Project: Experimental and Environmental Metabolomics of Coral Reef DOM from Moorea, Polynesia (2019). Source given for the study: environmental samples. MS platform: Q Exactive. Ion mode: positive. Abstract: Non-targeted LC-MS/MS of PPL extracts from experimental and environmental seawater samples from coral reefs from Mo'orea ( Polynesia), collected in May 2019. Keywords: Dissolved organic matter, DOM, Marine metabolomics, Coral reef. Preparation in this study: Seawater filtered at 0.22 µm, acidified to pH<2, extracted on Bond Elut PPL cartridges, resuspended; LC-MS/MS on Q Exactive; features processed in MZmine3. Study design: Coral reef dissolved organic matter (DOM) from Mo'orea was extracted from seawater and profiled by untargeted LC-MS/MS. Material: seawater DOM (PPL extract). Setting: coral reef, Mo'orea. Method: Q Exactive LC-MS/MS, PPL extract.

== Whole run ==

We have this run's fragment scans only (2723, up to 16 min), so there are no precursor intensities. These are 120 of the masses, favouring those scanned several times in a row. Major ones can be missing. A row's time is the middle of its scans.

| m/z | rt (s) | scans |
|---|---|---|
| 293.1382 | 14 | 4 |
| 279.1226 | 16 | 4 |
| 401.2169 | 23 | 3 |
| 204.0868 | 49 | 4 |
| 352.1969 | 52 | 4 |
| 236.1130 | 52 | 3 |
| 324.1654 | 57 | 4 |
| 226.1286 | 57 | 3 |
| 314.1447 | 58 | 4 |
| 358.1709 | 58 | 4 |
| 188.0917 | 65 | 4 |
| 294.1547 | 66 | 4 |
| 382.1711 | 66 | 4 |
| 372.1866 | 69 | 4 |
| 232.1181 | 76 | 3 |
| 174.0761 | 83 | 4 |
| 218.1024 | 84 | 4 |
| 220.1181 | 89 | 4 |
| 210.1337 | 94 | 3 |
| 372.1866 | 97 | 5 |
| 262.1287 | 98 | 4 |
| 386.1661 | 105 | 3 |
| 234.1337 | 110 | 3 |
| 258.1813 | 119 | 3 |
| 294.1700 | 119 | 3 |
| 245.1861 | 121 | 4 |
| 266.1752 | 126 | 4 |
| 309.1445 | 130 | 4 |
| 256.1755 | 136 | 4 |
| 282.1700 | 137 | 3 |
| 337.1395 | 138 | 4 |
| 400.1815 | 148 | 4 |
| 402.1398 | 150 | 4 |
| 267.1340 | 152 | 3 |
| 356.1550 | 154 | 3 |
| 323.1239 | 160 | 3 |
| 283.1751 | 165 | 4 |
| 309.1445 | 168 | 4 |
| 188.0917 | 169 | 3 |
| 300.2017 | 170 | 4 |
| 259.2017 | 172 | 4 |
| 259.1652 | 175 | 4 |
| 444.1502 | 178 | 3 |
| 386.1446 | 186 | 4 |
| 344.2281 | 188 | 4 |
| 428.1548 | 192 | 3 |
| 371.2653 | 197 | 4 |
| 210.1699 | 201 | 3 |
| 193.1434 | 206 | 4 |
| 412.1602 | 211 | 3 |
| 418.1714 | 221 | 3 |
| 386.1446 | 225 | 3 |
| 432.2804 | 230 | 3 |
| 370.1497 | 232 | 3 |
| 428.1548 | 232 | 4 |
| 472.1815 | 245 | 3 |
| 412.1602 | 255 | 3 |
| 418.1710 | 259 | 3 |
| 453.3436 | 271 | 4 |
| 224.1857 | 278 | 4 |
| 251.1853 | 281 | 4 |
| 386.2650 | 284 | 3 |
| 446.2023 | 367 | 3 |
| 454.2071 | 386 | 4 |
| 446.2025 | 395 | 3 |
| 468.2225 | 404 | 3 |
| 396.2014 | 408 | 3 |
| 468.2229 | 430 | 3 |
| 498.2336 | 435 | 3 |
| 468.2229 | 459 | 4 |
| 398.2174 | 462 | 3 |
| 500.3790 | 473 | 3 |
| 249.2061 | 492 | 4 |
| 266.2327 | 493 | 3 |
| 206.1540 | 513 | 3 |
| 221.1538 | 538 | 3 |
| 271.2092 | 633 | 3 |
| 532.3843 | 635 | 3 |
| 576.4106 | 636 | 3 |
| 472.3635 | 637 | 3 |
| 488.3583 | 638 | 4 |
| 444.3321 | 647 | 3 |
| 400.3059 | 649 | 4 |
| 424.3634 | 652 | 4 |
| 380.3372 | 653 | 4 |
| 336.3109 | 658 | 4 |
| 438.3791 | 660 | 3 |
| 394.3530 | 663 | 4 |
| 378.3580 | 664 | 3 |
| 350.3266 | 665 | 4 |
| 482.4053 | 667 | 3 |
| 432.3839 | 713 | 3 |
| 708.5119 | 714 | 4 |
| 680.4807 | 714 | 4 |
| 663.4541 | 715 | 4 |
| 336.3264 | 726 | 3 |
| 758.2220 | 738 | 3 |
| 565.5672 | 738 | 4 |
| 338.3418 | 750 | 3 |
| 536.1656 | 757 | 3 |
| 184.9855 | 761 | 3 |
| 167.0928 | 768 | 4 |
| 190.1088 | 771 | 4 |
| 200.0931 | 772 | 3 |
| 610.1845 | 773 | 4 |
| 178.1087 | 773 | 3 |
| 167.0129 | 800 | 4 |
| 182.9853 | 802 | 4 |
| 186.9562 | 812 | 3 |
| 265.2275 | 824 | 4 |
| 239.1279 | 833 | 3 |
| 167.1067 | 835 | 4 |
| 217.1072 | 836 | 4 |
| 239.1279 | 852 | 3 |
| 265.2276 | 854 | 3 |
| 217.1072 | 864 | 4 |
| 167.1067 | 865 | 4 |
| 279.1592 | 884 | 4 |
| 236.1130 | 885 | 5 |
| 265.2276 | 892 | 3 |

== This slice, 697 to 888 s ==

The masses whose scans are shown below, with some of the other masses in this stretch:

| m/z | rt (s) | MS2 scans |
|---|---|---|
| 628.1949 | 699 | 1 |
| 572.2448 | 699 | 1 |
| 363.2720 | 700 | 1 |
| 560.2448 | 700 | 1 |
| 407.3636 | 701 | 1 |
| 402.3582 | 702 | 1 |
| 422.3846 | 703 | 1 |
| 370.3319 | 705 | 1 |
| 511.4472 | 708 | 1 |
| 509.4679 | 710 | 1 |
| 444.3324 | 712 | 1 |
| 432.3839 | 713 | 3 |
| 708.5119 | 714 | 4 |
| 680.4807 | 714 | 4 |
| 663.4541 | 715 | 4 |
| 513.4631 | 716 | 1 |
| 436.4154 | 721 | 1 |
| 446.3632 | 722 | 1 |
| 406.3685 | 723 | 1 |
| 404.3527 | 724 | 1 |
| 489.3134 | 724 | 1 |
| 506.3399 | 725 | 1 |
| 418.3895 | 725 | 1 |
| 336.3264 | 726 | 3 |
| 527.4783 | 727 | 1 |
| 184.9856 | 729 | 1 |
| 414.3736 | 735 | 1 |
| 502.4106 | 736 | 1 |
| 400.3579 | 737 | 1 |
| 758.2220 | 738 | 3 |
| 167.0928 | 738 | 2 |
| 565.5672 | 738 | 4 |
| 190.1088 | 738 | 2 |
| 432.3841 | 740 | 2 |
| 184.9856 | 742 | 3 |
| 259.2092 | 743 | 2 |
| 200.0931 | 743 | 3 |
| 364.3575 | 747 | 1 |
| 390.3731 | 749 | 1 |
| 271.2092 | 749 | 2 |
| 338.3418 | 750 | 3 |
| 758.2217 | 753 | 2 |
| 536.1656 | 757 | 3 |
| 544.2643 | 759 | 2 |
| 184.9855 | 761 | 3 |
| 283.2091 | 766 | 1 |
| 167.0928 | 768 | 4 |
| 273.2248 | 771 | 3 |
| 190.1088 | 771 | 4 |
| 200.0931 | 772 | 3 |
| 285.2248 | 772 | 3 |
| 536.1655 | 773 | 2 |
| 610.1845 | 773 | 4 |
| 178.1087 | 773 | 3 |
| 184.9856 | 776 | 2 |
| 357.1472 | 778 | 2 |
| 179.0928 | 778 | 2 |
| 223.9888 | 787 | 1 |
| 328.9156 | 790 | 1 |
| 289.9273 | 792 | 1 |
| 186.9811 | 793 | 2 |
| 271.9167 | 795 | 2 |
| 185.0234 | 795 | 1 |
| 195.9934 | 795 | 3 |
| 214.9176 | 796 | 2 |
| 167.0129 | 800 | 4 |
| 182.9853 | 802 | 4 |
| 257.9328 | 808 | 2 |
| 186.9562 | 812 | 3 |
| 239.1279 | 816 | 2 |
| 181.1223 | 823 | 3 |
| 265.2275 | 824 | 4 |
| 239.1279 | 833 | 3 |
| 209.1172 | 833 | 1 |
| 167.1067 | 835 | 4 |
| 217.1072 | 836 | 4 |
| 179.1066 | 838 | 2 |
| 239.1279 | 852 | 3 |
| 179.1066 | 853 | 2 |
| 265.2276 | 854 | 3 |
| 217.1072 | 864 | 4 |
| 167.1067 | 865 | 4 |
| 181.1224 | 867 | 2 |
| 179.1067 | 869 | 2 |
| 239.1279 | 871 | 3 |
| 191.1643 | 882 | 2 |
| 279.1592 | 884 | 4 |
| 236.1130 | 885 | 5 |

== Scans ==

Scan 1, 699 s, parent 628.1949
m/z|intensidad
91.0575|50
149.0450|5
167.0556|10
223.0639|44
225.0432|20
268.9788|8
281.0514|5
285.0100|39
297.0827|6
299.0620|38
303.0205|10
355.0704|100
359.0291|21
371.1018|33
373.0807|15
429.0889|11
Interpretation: Reads as siloxane background ion.

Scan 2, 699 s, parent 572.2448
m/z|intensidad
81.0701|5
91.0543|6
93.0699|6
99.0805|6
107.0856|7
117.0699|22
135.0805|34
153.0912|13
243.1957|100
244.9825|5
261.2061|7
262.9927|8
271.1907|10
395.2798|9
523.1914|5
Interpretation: Fragments with one fitting formula: 153.0912 C9H13O2+, 135.0805 C9H11O+, 117.0699 C9H9+, 107.0856 C8H11+, 99.0805 C6H11O+, 93.0699 C7H9+, 91.0543 C7H7+.

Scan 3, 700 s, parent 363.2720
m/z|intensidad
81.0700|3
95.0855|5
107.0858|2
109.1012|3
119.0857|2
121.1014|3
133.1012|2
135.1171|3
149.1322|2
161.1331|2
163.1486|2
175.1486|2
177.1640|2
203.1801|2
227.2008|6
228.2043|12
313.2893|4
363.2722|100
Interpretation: Fragments with one fitting formula: 163.1486 C12H19+, 161.1331 C12H17+, 149.1322 C11H17+, 135.1171 C10H15+, 133.1012 C10H13+, 121.1014 C9H13+, 119.0857 C9H11+, 109.1012 C8H13+, 107.0858 C8H11+, 95.0855 C7H11+, 81.0700 C6H9+.

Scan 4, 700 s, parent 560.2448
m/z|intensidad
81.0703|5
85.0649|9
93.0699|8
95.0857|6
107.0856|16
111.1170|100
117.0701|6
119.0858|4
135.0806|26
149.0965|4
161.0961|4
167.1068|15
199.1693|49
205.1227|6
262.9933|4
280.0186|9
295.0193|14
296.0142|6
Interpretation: Tentative formulas, best first: C24H38N3O12+, score 0.52. If right, neutral C24H37N3O12, [M+H]+. If C24H38N3O12+: fragment formulas: 296.0142 C10H6N3O8+, 295.0193 C11H7N2O8+, 205.1227 C13H17O2+, 199.1693 C12H23O2+, 167.1068 C10H15O2+, 161.0961 C11H13O+, 149.0965 C10H13O+, 135.0806 C9H11O+, 119.0858 C9H11+, 117.0701 C9H9+, 111.1170 C8H15+, 107.0856 C8H11+, 95.0857 C7H11+, 93.0699 C7H9+, 85.0649 C5H9O+, 81.0703 C6H9+.

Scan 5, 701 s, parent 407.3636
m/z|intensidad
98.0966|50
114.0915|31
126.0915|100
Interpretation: Composition C25H47N2O2+; not identified further.
Peak assignments: 98.0966: C6H12N+ | 114.0915: C6H12NO+ | 126.0915: C7H12NO+

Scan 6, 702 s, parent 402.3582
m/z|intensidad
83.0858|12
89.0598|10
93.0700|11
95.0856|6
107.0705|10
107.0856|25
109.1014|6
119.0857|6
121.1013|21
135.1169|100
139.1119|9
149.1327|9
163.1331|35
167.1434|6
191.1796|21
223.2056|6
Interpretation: C23H48NO4+; most likely C23H44O4 as [M+NH4]+. No structure assigned.
Peak assignments: 83.0858: C6H11+ | 93.0700: C7H9+ | 95.0856: C7H11+ | 107.0705: C4H11O3+ | 107.0856: C8H11+ | 109.1014: C8H13+ | 119.0857: C9H11+ | 121.1013: C9H13+ | 135.1169: C10H15+ | 139.1119: C9H15O+ | 149.1327: C11H17+ | 163.1331: C8H19O3+ | 167.1434: C11H19O+ | 191.1796: C14H23+

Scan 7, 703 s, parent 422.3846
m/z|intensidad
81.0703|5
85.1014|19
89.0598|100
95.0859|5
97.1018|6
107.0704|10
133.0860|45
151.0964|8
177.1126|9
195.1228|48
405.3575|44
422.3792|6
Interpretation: [M+NH4]+ of C23H48O5; a weak lead is 2-[2-[2-(2-pentadecoxyethoxy)ethoxy]ethoxy]ethanol, CCCCCCCCCCCCCCCOCCOCCOCCOCCO or something close to it. Likely class: Organooxygen compounds.
Peak assignments: 81.0703: C6H9+ | 85.1014: C6H13+ | 95.0859: C7H11+ | 97.1018: C7H13+ | 107.0704: C4H11O3+ | 151.0964: C6H15O4+ | 195.1228: C8H19O5+ | 405.3575: C23H49O5+ (NH3 lost)

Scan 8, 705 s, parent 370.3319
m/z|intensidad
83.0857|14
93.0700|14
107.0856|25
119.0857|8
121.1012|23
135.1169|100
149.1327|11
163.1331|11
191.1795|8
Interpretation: Best ion formula, uncertain: C22H44NO3+.
Peak assignments: 83.0857: C6H11+ | 93.0700: C7H9+ | 107.0856: C8H11+ | 119.0857: C9H11+ | 121.1012: C9H13+ | 135.1169: C10H15+ | 149.1327: C11H17+ | 163.1331: C8H19O3+ | 191.1795: C14H23+

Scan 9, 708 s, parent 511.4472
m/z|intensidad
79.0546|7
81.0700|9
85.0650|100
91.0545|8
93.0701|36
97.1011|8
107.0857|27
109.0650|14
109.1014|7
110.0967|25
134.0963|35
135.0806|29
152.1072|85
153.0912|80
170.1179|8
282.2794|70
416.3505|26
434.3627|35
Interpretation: Best ion formula, uncertain: C30H59N2O4+.
Peak assignments: 79.0546: C6H7+ | 81.0700: C6H9+ | 85.0650: C5H9O+ | 91.0545: C7H7+ | 93.0701: C7H9+ | 97.1011: C7H13+ | 107.0857: C8H11+ | 109.0650: C7H9O+ | 109.1014: C8H13+ | 110.0967: C7H12N+ | 134.0963: C9H12N+ | 135.0806: C9H11O+ | 152.1072: C9H14NO+ | 153.0912: C9H13O2+ | 170.1179: C9H16NO2+ | 282.2794: C18H36NO+ | 434.3627: C27H48NO3+

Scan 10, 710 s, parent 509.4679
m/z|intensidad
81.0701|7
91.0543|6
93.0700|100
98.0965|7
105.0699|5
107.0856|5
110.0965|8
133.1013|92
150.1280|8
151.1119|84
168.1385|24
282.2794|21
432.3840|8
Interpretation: Best ion formula, uncertain: C31H61N2O3+. This ion alone may not settle the call.
Peak assignments: 81.0701: C6H9+ | 91.0543: C7H7+ | 93.0700: C7H9+ | 98.0965: C6H12N+ | 105.0699: C8H9+ | 107.0856: C8H11+ | 110.0965: C7H12N+ | 133.1013: C10H13+ | 150.1280: C10H16N+ | 151.1119: C10H15O+ | 168.1385: C10H18NO+ | 282.2794: C18H36NO+ | 432.3840: C28H50NO2+

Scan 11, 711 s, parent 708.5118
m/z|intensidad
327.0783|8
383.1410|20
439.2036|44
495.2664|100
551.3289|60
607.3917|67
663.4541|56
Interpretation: Reads as siloxane background ion. This scan alone may not settle the call.

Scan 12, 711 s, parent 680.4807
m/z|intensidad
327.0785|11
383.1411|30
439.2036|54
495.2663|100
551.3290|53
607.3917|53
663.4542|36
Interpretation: [M+NH4]+ of C42H63O4P, probably Tris(2,4-di-tert-butylphenyl)phosphate, CC(C)(C)c1ccc(OP(=O)(Oc2ccc(C(C)(C)C)cc2C(C)(C)C)Oc2ccc(C(C)(C)C)cc2C(C)(C)C)c(C(C)(C)C)c1. Likely class: Organic phosphoric acids and derivatives.
Ranked candidates for C42H63O4P [M+NH4]+: 0.84 Tris(2,4-di-tert-butylphenyl)phosphate, CC(C)(C)c1ccc(OP(=O)(Oc2ccc(C(C)(C)C)cc2C(C)(C)C)Oc2ccc(C(C)(C)C)cc2C(C)(C)C)c(C(C)(C)C)c1 | 0.16 other
Peak assignments: 327.0785: C18H16O4P+ | 383.1411: C22H24O4P+ | 439.2036: C26H32O4P+ | 495.2663: C30H40O4P+ | 551.3290: C34H48O4P+ | 607.3917: C38H56O4P+ (C4H11N lost) | 663.4542: C42H64O4P+ (NH3 lost)

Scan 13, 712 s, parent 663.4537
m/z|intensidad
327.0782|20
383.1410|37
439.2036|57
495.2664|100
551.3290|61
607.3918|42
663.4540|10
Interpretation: Comes out with scan 12, and the two masses fit one molecule, C42H63O4P, as [M+NH4]+ there and [M+H]+ here. Neutral formula C42H63O4P ([M+H]+); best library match Tris(2,4-di-tert-butylphenyl)phosphate, SMILES CC(C)(C)c1ccc(OP(=O)(Oc2ccc(C(C)(C)C)cc2C(C)(C)C)Oc2ccc(C(C)(C)C)cc2C(C)(C)C)c(C(C)(C)C)c1. Class: Organic acids and derivatives / Organic phosphoric acids and derivatives.
Peak assignments: 383.1410: C22H24O4P+ | 439.2036: C26H32O4P+ | 495.2664: C30H40O4P+ | 551.3290: C34H48O4P+ | 607.3918: C38H56O4P+ (C4H8 lost) | 663.4540: C42H64O4P+ precursor

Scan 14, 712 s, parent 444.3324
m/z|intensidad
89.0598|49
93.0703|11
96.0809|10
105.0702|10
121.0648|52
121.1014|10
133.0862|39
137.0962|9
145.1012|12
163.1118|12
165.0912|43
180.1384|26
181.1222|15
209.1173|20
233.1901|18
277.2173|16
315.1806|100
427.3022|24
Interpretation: Composition C24H46NO6+; not identified further.
Peak assignments: 93.0703: C7H9+ | 105.0702: C8H9+ | 121.0648: C8H9O+ | 121.1014: C9H13+ | 137.0962: C9H13O+ | 145.1012: C11H13+ | 163.1118: C11H15O+ | 165.0912: C10H13O2+ | 180.1384: C11H18NO+ | 181.1222: C11H17O2+ | 209.1173: C12H17O3+ | 233.1901: C16H25O+ | 315.1806: C16H27O6+

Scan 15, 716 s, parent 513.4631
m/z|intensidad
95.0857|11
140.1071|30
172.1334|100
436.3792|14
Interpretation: Best ion formula, uncertain: C30H61N2O4+. This ion alone may not settle the call.
Peak assignments: 95.0857: C7H11+ | 140.1071: C8H14NO+ | 172.1334: C9H18NO2+ | 436.3792: C27H50NO3+

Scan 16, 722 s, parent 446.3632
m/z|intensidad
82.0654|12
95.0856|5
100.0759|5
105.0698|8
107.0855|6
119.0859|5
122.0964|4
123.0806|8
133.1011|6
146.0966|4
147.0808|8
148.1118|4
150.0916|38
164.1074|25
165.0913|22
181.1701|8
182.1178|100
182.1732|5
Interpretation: Best ion formula, uncertain: C28H48NO3+.
Peak assignments: 82.0654: C5H8N+ | 95.0856: C7H11+ | 100.0759: C5H10NO+ | 105.0698: C8H9+ | 107.0855: C8H11+ | 119.0859: C9H11+ | 122.0964: C8H12N+ | 123.0806: C8H11O+ | 133.1011: C10H13+ | 146.0966: C10H12N+ | 147.0808: C10H11O+ | 148.1118: C10H14N+ | 150.0916: C9H12NO+ | 164.1074: C10H14NO+ | 165.0913: C10H13O2+ | 182.1178: C10H16NO2+

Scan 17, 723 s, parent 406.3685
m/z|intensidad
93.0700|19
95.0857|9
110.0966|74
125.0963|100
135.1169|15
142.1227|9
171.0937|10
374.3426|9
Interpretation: C26H48NO2+; most likely C26H47NO2 as [M+H]+. No structure assigned.
Peak assignments: 93.0700: C7H9+ | 95.0857: C7H11+ | 110.0966: C7H12N+ | 125.0963: C8H13O+ | 135.1169: C10H15+ | 142.1227: C8H16NO+ | 374.3426: C25H44NO+ (CH4O lost)

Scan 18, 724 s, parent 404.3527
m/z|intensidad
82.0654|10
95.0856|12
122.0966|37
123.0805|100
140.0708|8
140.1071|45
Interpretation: Best ion formula, uncertain: C26H46NO2+.
Peak assignments: 82.0654: C5H8N+ | 95.0856: C7H11+ | 122.0966: C8H12N+ | 123.0805: C8H11O+ | 140.0708: C7H10NO2+ | 140.1071: C8H14NO+

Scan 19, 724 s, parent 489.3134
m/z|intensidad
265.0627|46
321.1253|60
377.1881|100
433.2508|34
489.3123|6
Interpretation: C29H46O4P+; most likely C29H45O4P as [M+H]+. No structure assigned. Likely class: Organic phosphoric acids and derivatives.
Peak assignments: 265.0627: C13H14O4P+ | 321.1253: C17H22O4P+ | 377.1881: C21H30O4P+ | 433.2508: C25H38O4P+ (C4H8 lost) | 489.3123: C29H46O4P+ precursor

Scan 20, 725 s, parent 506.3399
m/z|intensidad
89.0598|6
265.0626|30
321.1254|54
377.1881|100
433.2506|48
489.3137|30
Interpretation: Elutes with scan 19, and together they fit one molecule, C29H45O4P, as [M+H]+ there and [M+NH4]+ here. Tentatively bis(2,4-ditert-butylphenyl) methyl phosphate, COP(=O)(Oc1ccc(C(C)(C)C)cc1C(C)(C)C)Oc1ccc(C(C)(C)C)cc1C(C)(C)C (C29H45O4P, [M+NH4]+).
Ranked candidates for C29H45O4P [M+NH4]+: 0.64 bis(2,4-ditert-butylphenyl) methyl phosphate, COP(=O)(Oc1ccc(C(C)(C)C)cc1C(C)(C)C)Oc1ccc(C(C)(C)C)cc1C(C)(C)C | 0.36 other
Peak assignments: 265.0626: C13H14O4P+ | 321.1254: C17H22O4P+ | 377.1881: C21H30O4P+ | 433.2506: C25H38O4P+ (C4H11N lost) | 489.3137: C29H46O4P+ (NH3 lost)

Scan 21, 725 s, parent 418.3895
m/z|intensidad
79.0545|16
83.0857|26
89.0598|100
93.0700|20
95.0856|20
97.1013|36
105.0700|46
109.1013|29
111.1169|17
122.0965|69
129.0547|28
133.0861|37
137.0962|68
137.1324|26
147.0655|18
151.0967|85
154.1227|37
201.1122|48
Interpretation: Composition C24H52NO4+; not identified further. Likely class: Organooxygen compounds.
Peak assignments: 79.0545: C6H7+ | 83.0857: C6H11+ | 93.0700: C7H9+ | 95.0856: C7H11+ | 97.1013: C7H13+ | 105.0700: C8H9+ | 109.1013: C8H13+ | 111.1169: C8H15+ | 129.0547: C6H9O3+ | 137.0962: C9H13O+ | 137.1324: C10H17+ | 147.0655: C6H11O4+ | 151.0967: C6H15O4+ | 154.1227: C9H16NO+

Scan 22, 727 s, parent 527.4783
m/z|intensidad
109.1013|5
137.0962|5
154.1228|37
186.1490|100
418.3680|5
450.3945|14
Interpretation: Best ion formula, uncertain: C31H63N2O4+.
Peak assignments: 109.1013: C8H13+ | 137.0962: C9H13O+ | 154.1228: C9H16NO+ | 186.1490: C10H20NO2+ | 450.3945: C28H52NO3+

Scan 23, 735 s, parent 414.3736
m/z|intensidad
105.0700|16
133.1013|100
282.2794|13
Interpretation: C28H48NO+; most likely C28H47NO as [M+H]+. No structure assigned.
Peak assignments: 105.0700: C8H9+ | 133.1013: C10H13+ | 282.2794: C18H36NO+

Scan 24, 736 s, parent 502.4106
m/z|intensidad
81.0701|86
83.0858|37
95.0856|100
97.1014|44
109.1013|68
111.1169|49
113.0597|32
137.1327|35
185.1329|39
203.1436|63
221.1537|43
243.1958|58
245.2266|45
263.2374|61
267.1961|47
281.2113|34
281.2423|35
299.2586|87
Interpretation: Composition C28H56NO6+; not identified further. This scan alone may not settle the call.
Peak assignments: 81.0701: C6H9+ | 83.0858: C6H11+ | 95.0856: C7H11+ | 97.1014: C7H13+ | 109.1013: C8H13+ | 111.1169: C8H15+ | 113.0597: C6H9O2+ | 137.1327: C10H17+ | 185.1329: C14H17+ | 203.1436: C14H19O+ | 221.1537: C14H21O2+ | 243.1958: C14H27O3+ | 245.2266: C18H29+ | 263.2374: C18H31O+ | 267.1961: C16H27O3+ | 299.2586: C18H35O3+

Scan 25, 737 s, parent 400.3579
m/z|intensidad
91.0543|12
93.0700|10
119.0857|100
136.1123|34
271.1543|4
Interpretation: Composition C27H46NO+; not identified further.
Peak assignments: 91.0543: C7H7+ | 93.0700: C7H9+ | 119.0857: C9H11+ | 136.1123: C9H14N+

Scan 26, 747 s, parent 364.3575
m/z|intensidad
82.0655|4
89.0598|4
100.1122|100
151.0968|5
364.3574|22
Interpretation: C24H46NO+; most likely C24H45NO as [M+H]+. No structure assigned.
Peak assignments: 82.0655: C5H8N+ | 100.1122: C6H14N+ | 364.3574: C24H46NO+ precursor

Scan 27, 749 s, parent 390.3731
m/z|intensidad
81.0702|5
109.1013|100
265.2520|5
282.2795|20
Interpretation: Composition C26H48NO+; not identified further.
Ranked candidates for C26H47NO [M+H]+: 0.11 CCCCCCCCC=CCCCCCCCC(=O)NC12CCC(CC1)CC2 (in silico) | 0.04 CCCCCCCCC=CCCCCCCCC(=O)NCCC1=CCCCC1 (in silico) | 0.85 other
Peak assignments: 81.0702: C6H9+ | 109.1013: C8H13+ | 265.2520: C18H33O+ | 282.2795: C18H36NO+

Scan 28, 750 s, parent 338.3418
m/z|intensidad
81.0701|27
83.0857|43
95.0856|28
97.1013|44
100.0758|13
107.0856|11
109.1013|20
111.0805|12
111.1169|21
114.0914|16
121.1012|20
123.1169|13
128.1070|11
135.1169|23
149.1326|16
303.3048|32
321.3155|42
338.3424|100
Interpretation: C22H43NO, seen as [M+H]+: FA 22:1 amide. Belongs to fatty acid amide.
Peak assignments: 81.0701: C6H9+ | 83.0857: C6H11+ | 95.0856: C7H11+ | 97.1013: C7H13+ | 100.0758: C5H10NO+ | 107.0856: C8H11+ | 109.1013: C8H13+ | 111.0805: C7H11O+ | 111.1169: C8H15+ | 114.0914: C6H12NO+ | 121.1012: C9H13+ | 123.1169: C9H15+ | 128.1070: C7H14NO+ | 135.1169: C10H15+ | 149.1326: C11H17+ | 303.3048: C22H39+ (H2O + NH3 lost) | 321.3155: C22H41O+ (NH3 lost) | 338.3424: C22H44NO+ precursor

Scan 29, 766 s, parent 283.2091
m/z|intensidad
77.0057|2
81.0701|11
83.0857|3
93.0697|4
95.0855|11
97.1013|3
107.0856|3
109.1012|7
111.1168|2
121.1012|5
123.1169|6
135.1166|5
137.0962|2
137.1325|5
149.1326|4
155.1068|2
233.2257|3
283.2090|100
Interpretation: Best ion formula, uncertain: C17H31OS+.
Peak assignments: 77.0057: C2H5OS+ | 81.0701: C6H9+ | 83.0857: C6H11+ | 93.0697: C7H9+ | 95.0855: C7H11+ | 97.1013: C7H13+ | 107.0856: C8H11+ | 109.1012: C8H13+ | 111.1168: C8H15+ | 121.1012: C9H13+ | 123.1169: C9H15+ | 135.1166: C10H15+ | 137.0962: C9H13O+ | 137.1325: C10H17+ | 149.1326: C11H17+ | 233.2257: C17H29+ (H2OS lost) | 283.2090: C17H31OS+ precursor

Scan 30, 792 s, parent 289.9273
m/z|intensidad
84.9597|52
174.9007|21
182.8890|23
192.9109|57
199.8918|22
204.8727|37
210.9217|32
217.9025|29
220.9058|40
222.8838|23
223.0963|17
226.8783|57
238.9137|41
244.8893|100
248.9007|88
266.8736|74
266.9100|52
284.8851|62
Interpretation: Reads as inorganic or metal-containing ion.

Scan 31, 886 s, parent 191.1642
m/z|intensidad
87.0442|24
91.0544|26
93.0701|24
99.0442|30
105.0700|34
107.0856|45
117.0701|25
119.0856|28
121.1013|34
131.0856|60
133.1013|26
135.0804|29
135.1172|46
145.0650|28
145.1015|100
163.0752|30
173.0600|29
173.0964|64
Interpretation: Best ion formula, uncertain: C10H23O3+. This scan alone may not settle the call.

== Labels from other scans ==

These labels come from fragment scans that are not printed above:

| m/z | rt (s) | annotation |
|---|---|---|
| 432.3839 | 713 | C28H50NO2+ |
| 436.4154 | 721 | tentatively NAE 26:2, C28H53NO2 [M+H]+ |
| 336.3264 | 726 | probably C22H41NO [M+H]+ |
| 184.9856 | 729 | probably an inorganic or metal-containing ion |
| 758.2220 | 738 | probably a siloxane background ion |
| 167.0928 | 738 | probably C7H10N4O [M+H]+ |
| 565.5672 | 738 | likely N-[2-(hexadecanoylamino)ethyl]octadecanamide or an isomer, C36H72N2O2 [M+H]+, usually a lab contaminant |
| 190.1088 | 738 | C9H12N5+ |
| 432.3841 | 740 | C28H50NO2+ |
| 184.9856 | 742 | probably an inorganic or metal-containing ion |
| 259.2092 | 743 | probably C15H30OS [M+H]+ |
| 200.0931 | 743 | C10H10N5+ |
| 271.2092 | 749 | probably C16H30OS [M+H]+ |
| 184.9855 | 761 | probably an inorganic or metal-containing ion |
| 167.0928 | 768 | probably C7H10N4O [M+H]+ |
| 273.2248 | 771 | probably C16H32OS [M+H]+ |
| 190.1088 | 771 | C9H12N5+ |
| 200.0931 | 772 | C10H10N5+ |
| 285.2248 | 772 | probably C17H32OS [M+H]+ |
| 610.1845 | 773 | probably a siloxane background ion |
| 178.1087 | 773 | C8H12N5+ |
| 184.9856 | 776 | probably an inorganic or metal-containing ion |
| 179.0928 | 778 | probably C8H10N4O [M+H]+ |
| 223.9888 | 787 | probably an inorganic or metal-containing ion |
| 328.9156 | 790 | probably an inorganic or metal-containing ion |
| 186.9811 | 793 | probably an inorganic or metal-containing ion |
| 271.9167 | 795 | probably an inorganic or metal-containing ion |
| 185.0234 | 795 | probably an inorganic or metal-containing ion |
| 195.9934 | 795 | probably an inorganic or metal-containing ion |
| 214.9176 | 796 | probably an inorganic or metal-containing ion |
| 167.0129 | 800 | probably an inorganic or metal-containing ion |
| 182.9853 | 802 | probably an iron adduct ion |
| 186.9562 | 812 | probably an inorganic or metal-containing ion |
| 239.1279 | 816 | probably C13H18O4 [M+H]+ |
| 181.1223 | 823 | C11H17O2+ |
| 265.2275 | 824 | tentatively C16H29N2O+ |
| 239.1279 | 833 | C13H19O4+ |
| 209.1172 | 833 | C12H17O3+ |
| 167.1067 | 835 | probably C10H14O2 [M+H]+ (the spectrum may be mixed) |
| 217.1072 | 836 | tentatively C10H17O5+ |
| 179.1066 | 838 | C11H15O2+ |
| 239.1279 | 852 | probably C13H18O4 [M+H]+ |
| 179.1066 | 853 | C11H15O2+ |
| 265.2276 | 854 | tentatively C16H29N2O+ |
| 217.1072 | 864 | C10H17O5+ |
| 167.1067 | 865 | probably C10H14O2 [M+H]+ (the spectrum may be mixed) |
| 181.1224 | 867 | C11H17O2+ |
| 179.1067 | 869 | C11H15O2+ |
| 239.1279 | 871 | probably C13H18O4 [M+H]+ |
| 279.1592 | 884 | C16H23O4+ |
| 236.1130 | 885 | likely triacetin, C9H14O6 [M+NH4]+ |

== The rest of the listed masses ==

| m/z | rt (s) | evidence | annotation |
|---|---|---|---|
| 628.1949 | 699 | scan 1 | probably a siloxane background ion |
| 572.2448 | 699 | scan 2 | unlabelled |
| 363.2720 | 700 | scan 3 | unlabelled |
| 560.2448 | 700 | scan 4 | unlabelled |
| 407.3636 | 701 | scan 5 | C25H47N2O2+ |
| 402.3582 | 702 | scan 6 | probably C23H44O4 [M+NH4]+ |
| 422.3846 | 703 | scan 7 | tentatively 2-[2-[2-(2-pentadecoxyethoxy)ethoxy]ethoxy]ethanol or an isomer, C23H48O5 [M+NH4]+, usually a lab contaminant |
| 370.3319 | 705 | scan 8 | tentatively C22H44NO3+ |
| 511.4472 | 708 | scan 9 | tentatively C30H59N2O4+ |
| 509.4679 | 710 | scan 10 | tentatively C31H61N2O3+ |
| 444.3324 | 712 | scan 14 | C24H46NO6+ |
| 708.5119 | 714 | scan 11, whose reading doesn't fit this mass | unlabelled |
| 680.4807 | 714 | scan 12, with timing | probably [M+NH4]+ of the molecule that gives 663.4541 (putatively Tris(2,4-di-tert-butylphenyl)phosphate), usually a lab contaminant |
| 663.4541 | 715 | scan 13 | putatively Tris(2,4-di-tert-butylphenyl)phosphate, C42H63O4P [M+H]+, usually a lab contaminant |
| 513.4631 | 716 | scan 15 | tentatively C30H61N2O4+ |
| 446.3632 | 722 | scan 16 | tentatively C28H48NO3+ |
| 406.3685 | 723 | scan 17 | probably C26H47NO2 [M+H]+ |
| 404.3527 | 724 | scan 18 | tentatively C26H46NO2+ |
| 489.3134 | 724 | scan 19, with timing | probably [M+H]+ of the molecule that gives 506.3399 (tentatively bis(2,4-ditert-butylphenyl) methyl phosphate), usually a lab contaminant |
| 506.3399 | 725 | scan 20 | tentatively bis(2,4-ditert-butylphenyl) methyl phosphate, C29H45O4P [M+NH4]+, usually a lab contaminant |
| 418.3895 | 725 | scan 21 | C24H52NO4+ |
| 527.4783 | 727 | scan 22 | tentatively C31H63N2O4+ |
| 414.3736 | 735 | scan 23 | probably C28H47NO [M+H]+ |
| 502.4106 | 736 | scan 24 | probably C28H56NO6+ |
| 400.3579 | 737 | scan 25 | C27H46NO+ |
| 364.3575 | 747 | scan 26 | probably C24H45NO [M+H]+ |
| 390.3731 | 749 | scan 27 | C26H48NO+ |
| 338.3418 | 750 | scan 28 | putatively FA 22:1 amide, C22H43NO [M+H]+, usually a lab contaminant |
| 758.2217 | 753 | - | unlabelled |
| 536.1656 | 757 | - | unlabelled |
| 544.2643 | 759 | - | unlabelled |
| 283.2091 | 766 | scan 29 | tentatively C17H31OS+ |
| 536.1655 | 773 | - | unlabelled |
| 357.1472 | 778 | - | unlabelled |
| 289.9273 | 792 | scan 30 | probably an inorganic or metal-containing ion |
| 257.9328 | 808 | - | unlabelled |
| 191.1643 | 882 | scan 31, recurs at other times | tentatively C10H23O3+ (perhaps background, or a peak's tail) |

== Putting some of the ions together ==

- At 715 s, 2 masses probably come from one molecule, putatively Tris(2,4-di-tert-butylphenyl)phosphate (C42H63O4P), usually a lab contaminant: 663.4541 [M+H]+ and 680.4807 [M+NH4]+.
- At 725 s, 2 masses probably come from one molecule, tentatively bis(2,4-ditert-butylphenyl) methyl phosphate (C29H45O4P), usually a lab contaminant: 506.3399 [M+NH4]+ and 489.3134 [M+H]+.